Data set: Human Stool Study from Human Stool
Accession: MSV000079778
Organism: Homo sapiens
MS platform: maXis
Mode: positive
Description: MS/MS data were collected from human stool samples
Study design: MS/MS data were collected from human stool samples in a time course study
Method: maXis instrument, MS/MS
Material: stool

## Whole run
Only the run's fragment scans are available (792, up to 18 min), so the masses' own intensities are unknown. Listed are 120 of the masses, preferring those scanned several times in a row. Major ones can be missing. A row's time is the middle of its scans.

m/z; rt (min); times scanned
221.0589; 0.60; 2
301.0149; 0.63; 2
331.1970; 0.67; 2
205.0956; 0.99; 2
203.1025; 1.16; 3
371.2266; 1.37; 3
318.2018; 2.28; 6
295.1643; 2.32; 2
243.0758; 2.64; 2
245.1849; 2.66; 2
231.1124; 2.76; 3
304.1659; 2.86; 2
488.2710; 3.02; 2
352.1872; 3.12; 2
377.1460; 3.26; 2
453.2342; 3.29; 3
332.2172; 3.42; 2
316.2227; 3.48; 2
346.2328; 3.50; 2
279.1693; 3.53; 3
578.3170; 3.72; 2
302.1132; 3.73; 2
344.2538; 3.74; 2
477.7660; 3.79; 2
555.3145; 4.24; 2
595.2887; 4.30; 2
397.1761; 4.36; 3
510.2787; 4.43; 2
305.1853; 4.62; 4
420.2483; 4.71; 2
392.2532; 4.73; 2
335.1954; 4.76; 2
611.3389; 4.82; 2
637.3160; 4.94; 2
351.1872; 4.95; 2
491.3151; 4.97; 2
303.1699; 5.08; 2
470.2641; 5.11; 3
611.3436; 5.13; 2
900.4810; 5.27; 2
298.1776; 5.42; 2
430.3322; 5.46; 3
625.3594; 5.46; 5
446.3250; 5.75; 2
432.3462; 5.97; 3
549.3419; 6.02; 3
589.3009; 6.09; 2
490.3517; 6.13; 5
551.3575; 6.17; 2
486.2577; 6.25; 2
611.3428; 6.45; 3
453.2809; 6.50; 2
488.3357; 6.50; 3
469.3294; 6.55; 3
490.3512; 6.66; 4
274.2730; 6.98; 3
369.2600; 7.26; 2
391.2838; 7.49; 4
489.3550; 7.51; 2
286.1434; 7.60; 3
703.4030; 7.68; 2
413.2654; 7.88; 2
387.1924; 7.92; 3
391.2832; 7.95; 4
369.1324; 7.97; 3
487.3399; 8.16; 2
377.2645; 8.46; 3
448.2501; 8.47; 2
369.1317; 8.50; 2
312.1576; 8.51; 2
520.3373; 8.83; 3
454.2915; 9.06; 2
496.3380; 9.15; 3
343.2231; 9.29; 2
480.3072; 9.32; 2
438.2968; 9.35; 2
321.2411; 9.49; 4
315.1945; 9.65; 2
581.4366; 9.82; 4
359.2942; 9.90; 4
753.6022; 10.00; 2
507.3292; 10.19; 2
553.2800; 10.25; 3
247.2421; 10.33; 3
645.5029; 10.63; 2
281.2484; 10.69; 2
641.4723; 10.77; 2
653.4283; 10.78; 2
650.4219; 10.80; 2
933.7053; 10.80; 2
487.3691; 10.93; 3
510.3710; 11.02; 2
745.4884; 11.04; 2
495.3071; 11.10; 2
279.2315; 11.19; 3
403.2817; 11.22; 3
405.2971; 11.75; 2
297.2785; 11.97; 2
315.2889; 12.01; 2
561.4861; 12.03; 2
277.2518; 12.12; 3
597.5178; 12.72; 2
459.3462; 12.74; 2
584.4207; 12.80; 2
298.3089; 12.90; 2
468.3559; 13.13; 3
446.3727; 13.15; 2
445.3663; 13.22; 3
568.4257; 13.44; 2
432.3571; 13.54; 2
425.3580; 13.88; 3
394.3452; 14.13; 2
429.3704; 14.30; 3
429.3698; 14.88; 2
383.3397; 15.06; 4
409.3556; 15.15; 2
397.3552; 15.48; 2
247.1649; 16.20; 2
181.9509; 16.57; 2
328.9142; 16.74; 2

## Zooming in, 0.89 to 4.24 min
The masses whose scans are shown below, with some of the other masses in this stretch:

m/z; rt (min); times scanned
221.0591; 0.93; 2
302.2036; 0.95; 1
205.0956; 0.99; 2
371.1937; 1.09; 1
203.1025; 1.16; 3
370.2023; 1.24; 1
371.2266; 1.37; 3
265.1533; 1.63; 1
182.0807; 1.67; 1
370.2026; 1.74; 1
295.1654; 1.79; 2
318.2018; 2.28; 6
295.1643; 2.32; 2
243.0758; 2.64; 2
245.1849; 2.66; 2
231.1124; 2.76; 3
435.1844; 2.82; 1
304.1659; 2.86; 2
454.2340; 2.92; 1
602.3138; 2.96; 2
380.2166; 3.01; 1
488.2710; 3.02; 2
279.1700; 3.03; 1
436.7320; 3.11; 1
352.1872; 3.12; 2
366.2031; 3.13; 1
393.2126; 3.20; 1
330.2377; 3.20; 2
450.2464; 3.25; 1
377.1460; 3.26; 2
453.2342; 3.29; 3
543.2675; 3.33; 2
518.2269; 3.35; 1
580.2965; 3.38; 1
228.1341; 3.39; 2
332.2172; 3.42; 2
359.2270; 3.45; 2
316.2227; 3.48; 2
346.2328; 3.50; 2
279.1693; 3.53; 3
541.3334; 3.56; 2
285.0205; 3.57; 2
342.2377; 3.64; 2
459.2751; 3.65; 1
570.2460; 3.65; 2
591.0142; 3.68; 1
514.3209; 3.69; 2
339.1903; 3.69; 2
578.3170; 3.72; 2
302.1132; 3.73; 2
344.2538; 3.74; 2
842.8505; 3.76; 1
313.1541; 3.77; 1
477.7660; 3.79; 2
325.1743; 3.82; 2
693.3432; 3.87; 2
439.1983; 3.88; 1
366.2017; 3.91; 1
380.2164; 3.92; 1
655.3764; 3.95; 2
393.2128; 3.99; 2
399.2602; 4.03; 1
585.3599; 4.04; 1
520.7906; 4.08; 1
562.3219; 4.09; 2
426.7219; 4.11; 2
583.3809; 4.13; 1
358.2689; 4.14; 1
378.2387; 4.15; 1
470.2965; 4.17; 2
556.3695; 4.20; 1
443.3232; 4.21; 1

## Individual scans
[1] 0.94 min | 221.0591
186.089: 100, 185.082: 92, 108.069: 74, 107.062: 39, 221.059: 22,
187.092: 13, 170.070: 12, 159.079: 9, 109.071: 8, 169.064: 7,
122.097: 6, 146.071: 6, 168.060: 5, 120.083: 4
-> Ion C10H10ClN4+, likely [M+H]+ of C10H9ClN4; structure open. Confidence 0.94.
Peak assignments: 108.069 C6H8N2+•; 146.071 C8H8N3+ (C2H2ClN lost); 185.082 C10H9N4+ (HCl lost); 186.089 C10H10N4+•; 221.059 C10H10ClN4+ (precursor)
Structure candidates for C10H9ClN4 [M+H]+, most likely first: 4-N-(6-chloropyridazin-3-yl)benzene-1,4-diamine, Nc1ccc(Nc2ccc(Cl)nn2)cc1 29%; 4-N-(5-chloropyrimidin-2-yl)benzene-1,4-diamine, Nc1ccc(Nc2ncc(Cl)cn2)cc1 4%; Nc1ccc(Nc2nccc(Cl)n2)cc1 (in silico) 3%; none of these 64%

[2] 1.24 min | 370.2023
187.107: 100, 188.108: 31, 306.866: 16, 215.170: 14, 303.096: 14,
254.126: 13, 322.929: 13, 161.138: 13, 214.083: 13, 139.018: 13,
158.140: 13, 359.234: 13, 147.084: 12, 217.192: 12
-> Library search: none. No confident formula. By mass alone: 158.140 C6H16N5+.

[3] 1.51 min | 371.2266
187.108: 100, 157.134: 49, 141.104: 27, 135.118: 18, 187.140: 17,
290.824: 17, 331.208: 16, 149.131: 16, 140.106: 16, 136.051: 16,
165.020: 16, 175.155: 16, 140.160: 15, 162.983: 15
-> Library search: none. No confident formula. By mass alone: 157.134 C8H17N2O+.

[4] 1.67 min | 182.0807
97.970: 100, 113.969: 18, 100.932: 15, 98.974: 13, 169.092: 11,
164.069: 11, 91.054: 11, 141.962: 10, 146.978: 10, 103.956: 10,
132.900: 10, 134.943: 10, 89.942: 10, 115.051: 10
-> Tentative composition C9H12NO3+. Some main peaks are unassigned, so the spectrum may be mixed.

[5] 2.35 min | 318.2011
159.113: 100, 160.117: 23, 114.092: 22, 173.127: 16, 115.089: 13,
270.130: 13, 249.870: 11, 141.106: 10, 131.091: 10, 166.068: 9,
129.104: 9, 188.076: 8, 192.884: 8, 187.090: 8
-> Ion formula C14H28N3O5+; adduct and structure open. Confidence 0.97.
Peak assignments: 114.092 C6H12NO+; 159.113 C7H15N2O2+
Structure candidates for C14H27N3O5 [M+H]+, most likely first: Ser-Val-Leu, CC(C)CC(NC(=O)C(NC(=O)C(N)CO)C(C)C)C(=O)O 7%; Ser-Val-Ile, CCC(C)C(NC(=O)C(NC(=O)C(N)CO)C(C)C)C(=O)O 7%; Val-Ser-Ile, CCC(C)C(NC(=O)C(CO)NC(=O)C(N)C(C)C)C(=O)O 5%; none of these 81%

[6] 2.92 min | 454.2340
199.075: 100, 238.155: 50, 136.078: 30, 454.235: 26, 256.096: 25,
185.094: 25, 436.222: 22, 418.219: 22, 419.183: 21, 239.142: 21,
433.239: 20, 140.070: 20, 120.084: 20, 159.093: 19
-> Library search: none. No confident formula.

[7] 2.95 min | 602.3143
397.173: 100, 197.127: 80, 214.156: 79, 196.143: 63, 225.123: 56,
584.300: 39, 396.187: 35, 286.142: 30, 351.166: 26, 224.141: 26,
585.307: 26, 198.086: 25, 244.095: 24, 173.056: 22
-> Ion C25H44N7O10+, likely [M+H]+ of C25H43N7O10; structure open. Confidence 0.97.
Peak assignments: 173.056 C6H9N2O4+; 196.143 C8H16N6+•; 197.127 C8H15N5O+•; 214.156 C10H20N3O2+; 224.141 C13H20O3+•; 225.123 C11H17N2O3+; 244.095 C10H10N7O+; 286.142 C13H16N7O+; 397.173 C17H25N4O7+

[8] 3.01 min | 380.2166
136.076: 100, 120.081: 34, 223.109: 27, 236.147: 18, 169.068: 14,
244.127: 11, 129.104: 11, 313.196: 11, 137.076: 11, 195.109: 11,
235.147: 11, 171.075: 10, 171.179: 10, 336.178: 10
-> Tentative composition C19H30N3O5+. Confidence 0.58.
Peak assignments: 120.081 C8H10N+; 136.076 C8H10NO+

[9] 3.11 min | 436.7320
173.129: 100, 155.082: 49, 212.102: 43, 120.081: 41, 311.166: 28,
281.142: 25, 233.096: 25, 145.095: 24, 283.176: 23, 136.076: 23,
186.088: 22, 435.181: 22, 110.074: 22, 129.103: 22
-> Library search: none. No confident formula. By mass alone: 136.076 C8H10NO+, 129.103 C6H13N2O+, 120.081 C8H10N+.

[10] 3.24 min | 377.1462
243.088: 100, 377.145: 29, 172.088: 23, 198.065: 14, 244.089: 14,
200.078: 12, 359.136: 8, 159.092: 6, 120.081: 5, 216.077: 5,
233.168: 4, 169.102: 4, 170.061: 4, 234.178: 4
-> C17H20N4O6, seen as [M+H]+; assigned to Riboflavin, Cc1cc2nc3c(=O)[nH]c(=O)nc-3n(CC(O)C(O)C(O)CO)c2cc1C. Confidence 0.91. Class: Pteridines and derivatives.
Peak assignments: 120.081 C8H10N+; 159.092 C10H11N2+; 172.088 C10H10N3+; 198.065 C11H8N3O+; 216.077 C11H10N3O2+; 243.088 C12H11N4O2+ (piece *n1c2nc(=O)[nH]c(=O)c-2nc2cc(C)c(C)cc21); 359.136 C17H19N4O5+ (H2O lost); 377.145 C17H21N4O6+ (precursor)
Structure candidates for C17H20N4O6 [M+H]+, most likely first: Riboflavin, Cc1cc2nc3c(=O)[nH]c(=O)nc-3n(CC(O)C(O)C(O)CO)c2cc1C 91%; none of these 9%

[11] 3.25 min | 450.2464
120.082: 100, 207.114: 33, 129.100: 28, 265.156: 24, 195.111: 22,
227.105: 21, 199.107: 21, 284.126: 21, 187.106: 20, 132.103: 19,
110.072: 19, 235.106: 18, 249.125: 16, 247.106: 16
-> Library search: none. No confident formula.

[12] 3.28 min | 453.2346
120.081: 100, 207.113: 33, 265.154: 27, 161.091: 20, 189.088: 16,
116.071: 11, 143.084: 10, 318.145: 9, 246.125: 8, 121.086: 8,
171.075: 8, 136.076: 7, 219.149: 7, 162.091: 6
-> Ion C21H33N4O7+, likely [M+H]+ of C21H32N4O7; structure open. Confidence 0.95. Class: Polypeptides.
Peak assignments: 116.071 C5H10NO2+; 120.081 C8H10N+; 136.076 C8H10NO+; 207.113 C11H15N2O2+; 219.149 C13H19N2O+; 265.154 C14H21N2O3+; 318.145 C16H20N3O4+
Structure candidates for C21H32N4O7 [M+H]+, most likely first: CC(C)C(NC(=O)C(Cc1ccccc1)NC(=O)C(CO)NC(=O)C(N)C(C)O)C(=O)O (in silico) 21%; none of these 79%

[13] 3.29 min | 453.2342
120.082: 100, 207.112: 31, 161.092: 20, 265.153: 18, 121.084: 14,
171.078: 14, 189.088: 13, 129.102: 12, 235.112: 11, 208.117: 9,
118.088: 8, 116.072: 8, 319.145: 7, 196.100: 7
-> Ion C21H33N4O7+, likely [M+H]+ of C21H32N4O7; structure open. Confidence 0.94.
Peak assignments: 120.082 C8H10N+; 129.102 C6H13N2O+; 161.092 C6H13N2O3+; 235.112 C17H15O+; 319.145 C20H19N2O2+
Structure candidates for C21H32N4O7 [M+H]+, most likely first: CC(C)C(NC(=O)C(Cc1ccccc1)NC(=O)C(CO)NC(=O)C(N)C(C)O)C(=O)O (in silico) 21%; none of these 79%

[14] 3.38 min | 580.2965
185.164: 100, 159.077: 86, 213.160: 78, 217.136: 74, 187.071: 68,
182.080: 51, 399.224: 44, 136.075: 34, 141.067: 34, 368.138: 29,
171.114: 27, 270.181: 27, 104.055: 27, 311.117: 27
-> Tentative composition C27H42N5O9+. Confidence 0.57.
Peak assignments: 136.075 C6H8N4+•; 159.077 C6H11N2O3+; 185.164 C10H21N2O+; 187.071 C7H11N2O4+; 213.160 C11H21N2O2+; 270.181 C13H24N3O3+; 311.117 C21H15N2O+; 399.224 C18H31N4O6+

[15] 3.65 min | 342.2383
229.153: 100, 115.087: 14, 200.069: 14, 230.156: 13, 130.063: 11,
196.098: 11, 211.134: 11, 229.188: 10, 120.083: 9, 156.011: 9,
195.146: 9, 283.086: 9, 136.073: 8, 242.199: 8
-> Ion formula C17H32N3O4+; adduct and structure open. This scan alone may not settle the call.

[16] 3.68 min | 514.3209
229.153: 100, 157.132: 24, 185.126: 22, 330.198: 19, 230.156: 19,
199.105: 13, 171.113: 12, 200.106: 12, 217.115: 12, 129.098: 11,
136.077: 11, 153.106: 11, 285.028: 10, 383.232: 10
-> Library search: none. No confident formula.

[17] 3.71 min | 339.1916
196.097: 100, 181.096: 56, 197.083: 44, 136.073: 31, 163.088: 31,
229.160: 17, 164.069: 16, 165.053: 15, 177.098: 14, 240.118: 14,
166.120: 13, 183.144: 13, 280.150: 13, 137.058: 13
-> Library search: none. No confident formula.

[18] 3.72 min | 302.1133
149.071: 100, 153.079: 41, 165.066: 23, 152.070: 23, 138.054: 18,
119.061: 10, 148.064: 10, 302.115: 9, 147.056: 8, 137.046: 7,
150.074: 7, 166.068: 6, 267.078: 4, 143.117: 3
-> [M+H]+ of C15H15N3O4; best candidate, uncertain: Cc1ncc(CO)c(C=NNc2ccc(C(=O)O)cc2)c1O. Confidence 0.51.
Peak assignments: 119.061 C7H7N2+; 147.056 C8H7N2O+; 149.071 C8H9N2O+; 152.070 C8H10NO2+; 153.079 C8H11NO2+•; 165.066 C8H9N2O2+; 302.115 C15H16N3O4+ (precursor)
Structure candidates for C15H15N3O4 [M+H]+, most likely first: Cc1ncc(CO)c(C=NNc2ccc(C(=O)O)cc2)c1O 51%; Cc1ncc(CO)c(C=NN=Cc2ccc(O)c(O)c2)c1O 8%; none of these 41%

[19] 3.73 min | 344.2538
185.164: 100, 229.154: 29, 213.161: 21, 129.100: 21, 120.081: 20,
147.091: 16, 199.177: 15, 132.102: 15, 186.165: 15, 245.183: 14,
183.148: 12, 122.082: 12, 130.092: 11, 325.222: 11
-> Tentative composition C17H34N3O4+. This scan alone may not settle the call. Confidence 0.88.
Peak assignments: 120.081 C8H10N+; 132.102 C6H14NO2+; 147.091 C9H11N2+; 185.164 C10H21N2O+; 229.154 C11H21N2O3+
Structure candidates for C17H33N3O4 [M+H]+, most likely first: Val-Ile-Ile, CCC(C)C(NC(=O)C(NC(=O)C(N)C(C)C)C(C)CC)C(=O)O 17%; Val-Leu-Ile, CCC(C)C(NC(=O)C(CC(C)C)NC(=O)C(N)C(C)C)C(=O)O 13%; Val-Ile-Leu, CCC(C)C(NC(=O)C(N)C(C)C)C(=O)NC(CC(C)C)C(=O)O 5%; none of these 65%

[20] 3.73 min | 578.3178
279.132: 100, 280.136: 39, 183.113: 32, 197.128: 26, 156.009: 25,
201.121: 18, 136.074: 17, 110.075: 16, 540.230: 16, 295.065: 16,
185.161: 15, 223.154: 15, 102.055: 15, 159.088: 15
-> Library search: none. No confident formula. By mass alone: 102.055 C4H8NO2+.

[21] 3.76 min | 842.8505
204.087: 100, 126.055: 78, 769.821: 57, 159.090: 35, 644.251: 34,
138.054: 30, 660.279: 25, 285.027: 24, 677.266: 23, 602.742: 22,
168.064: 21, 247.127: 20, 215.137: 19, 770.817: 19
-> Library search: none. No confident formula. By mass alone: 126.055 C6H8NO2+.

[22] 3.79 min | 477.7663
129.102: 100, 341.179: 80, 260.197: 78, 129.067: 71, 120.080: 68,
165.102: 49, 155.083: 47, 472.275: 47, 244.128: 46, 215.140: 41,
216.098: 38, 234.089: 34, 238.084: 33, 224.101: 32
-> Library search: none. No confident formula. By mass alone: 129.102 C6H13N2O+.

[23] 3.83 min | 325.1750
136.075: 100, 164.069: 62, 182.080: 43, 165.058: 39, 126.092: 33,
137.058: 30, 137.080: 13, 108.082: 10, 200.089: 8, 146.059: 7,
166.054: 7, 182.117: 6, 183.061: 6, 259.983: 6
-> Tentative composition C16H25N2O5+. The call may need more than this one scan. Confidence 0.66.
Peak assignments: 108.082 C7H10N+; 126.092 C7H12NO+; 136.075 C8H10NO+; 165.058 C12H7N+•; 182.080 C9H12NO3+; 182.117 C10H16NO2+

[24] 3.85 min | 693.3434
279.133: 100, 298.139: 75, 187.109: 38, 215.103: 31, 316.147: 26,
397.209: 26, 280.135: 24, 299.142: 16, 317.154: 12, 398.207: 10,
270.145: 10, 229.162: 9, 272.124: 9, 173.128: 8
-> Ion C32H49N6O11+, likely [M+H]+ of C32H48N6O11; structure open. Confidence 0.95. Class: Polypeptides.
Peak assignments: 173.128 C8H17N2O2+; 187.109 C8H15N2O3+; 270.145 C12H20N3O4+; 272.124 C11H18N3O5+; 298.139 C13H20N3O5+; 316.147 C8H22N5O8+; 398.207 C22H28N3O4+
Structure candidates for C32H48N6O11 [M+H]+, most likely first: CC(C)C(NC(=O)C(N)CC(=O)O)C(=O)NC(C(=O)NC(C(=O)N1CCCC1C(=O)NC(Cc1ccc(O)cc1)C(=O)O)C(C)C)C(C)O (in silico) 20%; none of these 80%

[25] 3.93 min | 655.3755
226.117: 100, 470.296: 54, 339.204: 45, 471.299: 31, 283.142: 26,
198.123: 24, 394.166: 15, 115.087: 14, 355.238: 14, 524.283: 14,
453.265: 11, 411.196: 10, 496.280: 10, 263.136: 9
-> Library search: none. No confident formula. By mass alone: 115.087 C5H11N2O+.

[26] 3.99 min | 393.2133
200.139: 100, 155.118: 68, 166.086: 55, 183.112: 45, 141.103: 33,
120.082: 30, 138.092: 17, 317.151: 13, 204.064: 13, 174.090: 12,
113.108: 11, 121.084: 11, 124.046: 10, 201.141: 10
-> Ion C19H29N4O5+, likely [M+H]+ of C19H28N4O5; structure open. Confidence 0.78.
Peak assignments: 138.092 C8H12NO+; 155.118 C8H15N2O+; 166.086 C9H12NO2+; 174.090 C9H10N4+•; 183.112 C9H15N2O2+; 200.139 C9H18N3O2+; 204.064 C9H8N4O2+•; 317.151 C17H21N2O4+ (C2H8N2O lost)

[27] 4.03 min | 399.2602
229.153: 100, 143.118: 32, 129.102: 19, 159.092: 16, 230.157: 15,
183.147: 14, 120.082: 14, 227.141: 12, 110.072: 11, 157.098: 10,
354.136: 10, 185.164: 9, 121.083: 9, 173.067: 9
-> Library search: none. No confident formula. By mass alone: 159.092 C10H11N2+, 120.082 C8H10N+.

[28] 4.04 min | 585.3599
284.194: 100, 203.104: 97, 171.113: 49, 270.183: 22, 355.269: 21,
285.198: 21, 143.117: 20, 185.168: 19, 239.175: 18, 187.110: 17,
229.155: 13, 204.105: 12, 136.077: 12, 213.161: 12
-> Tentative composition C27H49N6O8+. Confidence 0.57.
Peak assignments: 143.117 C7H15N2O+; 171.113 C8H15N2O2+; 187.110 C11H13N3+•; 229.155 C11H21N2O3+; 239.175 C13H23N2O2+; 284.194 C9H26N5O5+; 355.269 C18H35N4O3+

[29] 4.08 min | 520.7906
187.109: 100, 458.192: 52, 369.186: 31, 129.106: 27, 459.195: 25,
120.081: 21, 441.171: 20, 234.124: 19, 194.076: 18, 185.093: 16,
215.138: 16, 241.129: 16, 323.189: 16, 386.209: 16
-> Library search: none. No confident formula. By mass alone: 120.081 C8H10N+.

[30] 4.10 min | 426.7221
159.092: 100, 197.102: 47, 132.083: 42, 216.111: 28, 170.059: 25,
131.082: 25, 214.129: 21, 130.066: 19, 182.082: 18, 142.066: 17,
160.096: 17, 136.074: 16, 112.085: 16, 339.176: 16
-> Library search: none. No confident formula. By mass alone: 159.092 C10H11N2+, 142.066 C10H8N+, 130.066 C9H8N+.

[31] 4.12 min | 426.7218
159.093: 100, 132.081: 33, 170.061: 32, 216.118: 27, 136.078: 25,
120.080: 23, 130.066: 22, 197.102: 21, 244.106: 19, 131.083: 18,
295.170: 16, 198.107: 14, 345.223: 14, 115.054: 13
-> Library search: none. No confident formula. By mass alone: 132.081 C9H10N+, 120.080 C8H10N+, 115.054 C9H7+.

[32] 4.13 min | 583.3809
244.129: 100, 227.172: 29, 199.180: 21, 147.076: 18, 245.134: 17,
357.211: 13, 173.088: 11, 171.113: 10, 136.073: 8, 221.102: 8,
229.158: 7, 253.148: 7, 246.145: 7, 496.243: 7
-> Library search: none. No confident formula. By mass alone: 147.076 C5H11N2O3+.

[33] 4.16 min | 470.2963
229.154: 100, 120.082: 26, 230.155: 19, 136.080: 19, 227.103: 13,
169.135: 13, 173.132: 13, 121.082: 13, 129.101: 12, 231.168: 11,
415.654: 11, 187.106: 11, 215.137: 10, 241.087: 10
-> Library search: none. No confident formula. By mass alone: 173.132 C13H17+.

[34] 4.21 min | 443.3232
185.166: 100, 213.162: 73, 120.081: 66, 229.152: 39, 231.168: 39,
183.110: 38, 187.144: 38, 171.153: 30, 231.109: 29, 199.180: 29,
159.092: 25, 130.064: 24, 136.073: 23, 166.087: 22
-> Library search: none. No confident formula. By mass alone: 159.092 C10H11N2+, 120.081 C8H10N+.

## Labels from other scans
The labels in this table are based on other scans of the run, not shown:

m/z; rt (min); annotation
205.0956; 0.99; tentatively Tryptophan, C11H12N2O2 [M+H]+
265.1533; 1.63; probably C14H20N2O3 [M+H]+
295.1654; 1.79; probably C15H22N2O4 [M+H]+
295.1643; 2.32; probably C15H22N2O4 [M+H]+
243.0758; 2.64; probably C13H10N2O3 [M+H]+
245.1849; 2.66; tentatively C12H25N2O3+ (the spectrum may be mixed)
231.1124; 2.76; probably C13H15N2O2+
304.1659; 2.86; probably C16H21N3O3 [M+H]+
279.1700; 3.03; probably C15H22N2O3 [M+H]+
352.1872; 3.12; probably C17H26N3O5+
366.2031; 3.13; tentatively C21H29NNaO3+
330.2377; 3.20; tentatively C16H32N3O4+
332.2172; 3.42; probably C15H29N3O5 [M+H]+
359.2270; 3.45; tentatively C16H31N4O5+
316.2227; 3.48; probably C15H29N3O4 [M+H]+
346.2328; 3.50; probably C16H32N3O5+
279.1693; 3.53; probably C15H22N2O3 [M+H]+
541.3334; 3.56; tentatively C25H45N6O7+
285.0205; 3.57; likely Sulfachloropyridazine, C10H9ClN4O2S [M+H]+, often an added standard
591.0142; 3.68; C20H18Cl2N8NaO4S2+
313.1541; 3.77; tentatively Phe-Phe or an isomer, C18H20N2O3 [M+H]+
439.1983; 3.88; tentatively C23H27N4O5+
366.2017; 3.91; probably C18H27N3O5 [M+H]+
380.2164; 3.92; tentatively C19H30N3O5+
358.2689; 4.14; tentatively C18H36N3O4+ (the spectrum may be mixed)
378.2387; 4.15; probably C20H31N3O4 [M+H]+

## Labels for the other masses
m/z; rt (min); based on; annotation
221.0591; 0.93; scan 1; probably C10H9ClN4 [M+H]+
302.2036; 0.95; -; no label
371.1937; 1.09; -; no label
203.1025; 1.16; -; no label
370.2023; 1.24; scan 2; no label
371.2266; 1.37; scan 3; no label
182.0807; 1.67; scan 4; tentatively C9H12NO3+ (the spectrum may be mixed)
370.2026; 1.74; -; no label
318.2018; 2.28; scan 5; C14H28N3O5+
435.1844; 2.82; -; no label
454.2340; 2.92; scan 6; no label
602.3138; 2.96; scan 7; probably C25H43N7O10 [M+H]+
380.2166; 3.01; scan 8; tentatively C19H30N3O5+
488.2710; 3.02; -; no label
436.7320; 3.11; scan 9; no label
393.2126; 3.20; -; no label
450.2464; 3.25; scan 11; no label
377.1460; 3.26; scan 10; Riboflavin, C17H20N4O6 [M+H]+
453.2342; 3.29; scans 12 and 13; probably C21H32N4O7 [M+H]+
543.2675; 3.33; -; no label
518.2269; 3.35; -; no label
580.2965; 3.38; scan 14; tentatively C27H42N5O9+
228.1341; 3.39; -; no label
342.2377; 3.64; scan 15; probably C17H32N3O4+
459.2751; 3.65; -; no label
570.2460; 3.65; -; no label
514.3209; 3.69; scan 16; no label
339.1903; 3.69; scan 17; no label
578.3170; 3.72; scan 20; no label
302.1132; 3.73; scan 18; tentatively Cc1ncc(CO)c(C=NNc2ccc(C(=O)O)cc2)c1O, C15H15N3O4 [M+H]+
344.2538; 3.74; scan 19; tentatively C17H34N3O4+
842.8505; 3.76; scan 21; no label
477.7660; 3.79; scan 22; no label
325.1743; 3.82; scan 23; tentatively C16H25N2O5+
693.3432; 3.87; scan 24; probably C32H48N6O11 [M+H]+
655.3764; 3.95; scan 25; no label
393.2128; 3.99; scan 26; probably C19H28N4O5 [M+H]+
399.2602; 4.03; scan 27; no label
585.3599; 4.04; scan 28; tentatively C27H49N6O8+
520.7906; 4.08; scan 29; no label
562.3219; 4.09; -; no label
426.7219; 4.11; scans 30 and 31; no label
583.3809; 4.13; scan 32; no label
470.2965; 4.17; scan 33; no label
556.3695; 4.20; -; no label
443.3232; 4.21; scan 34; no label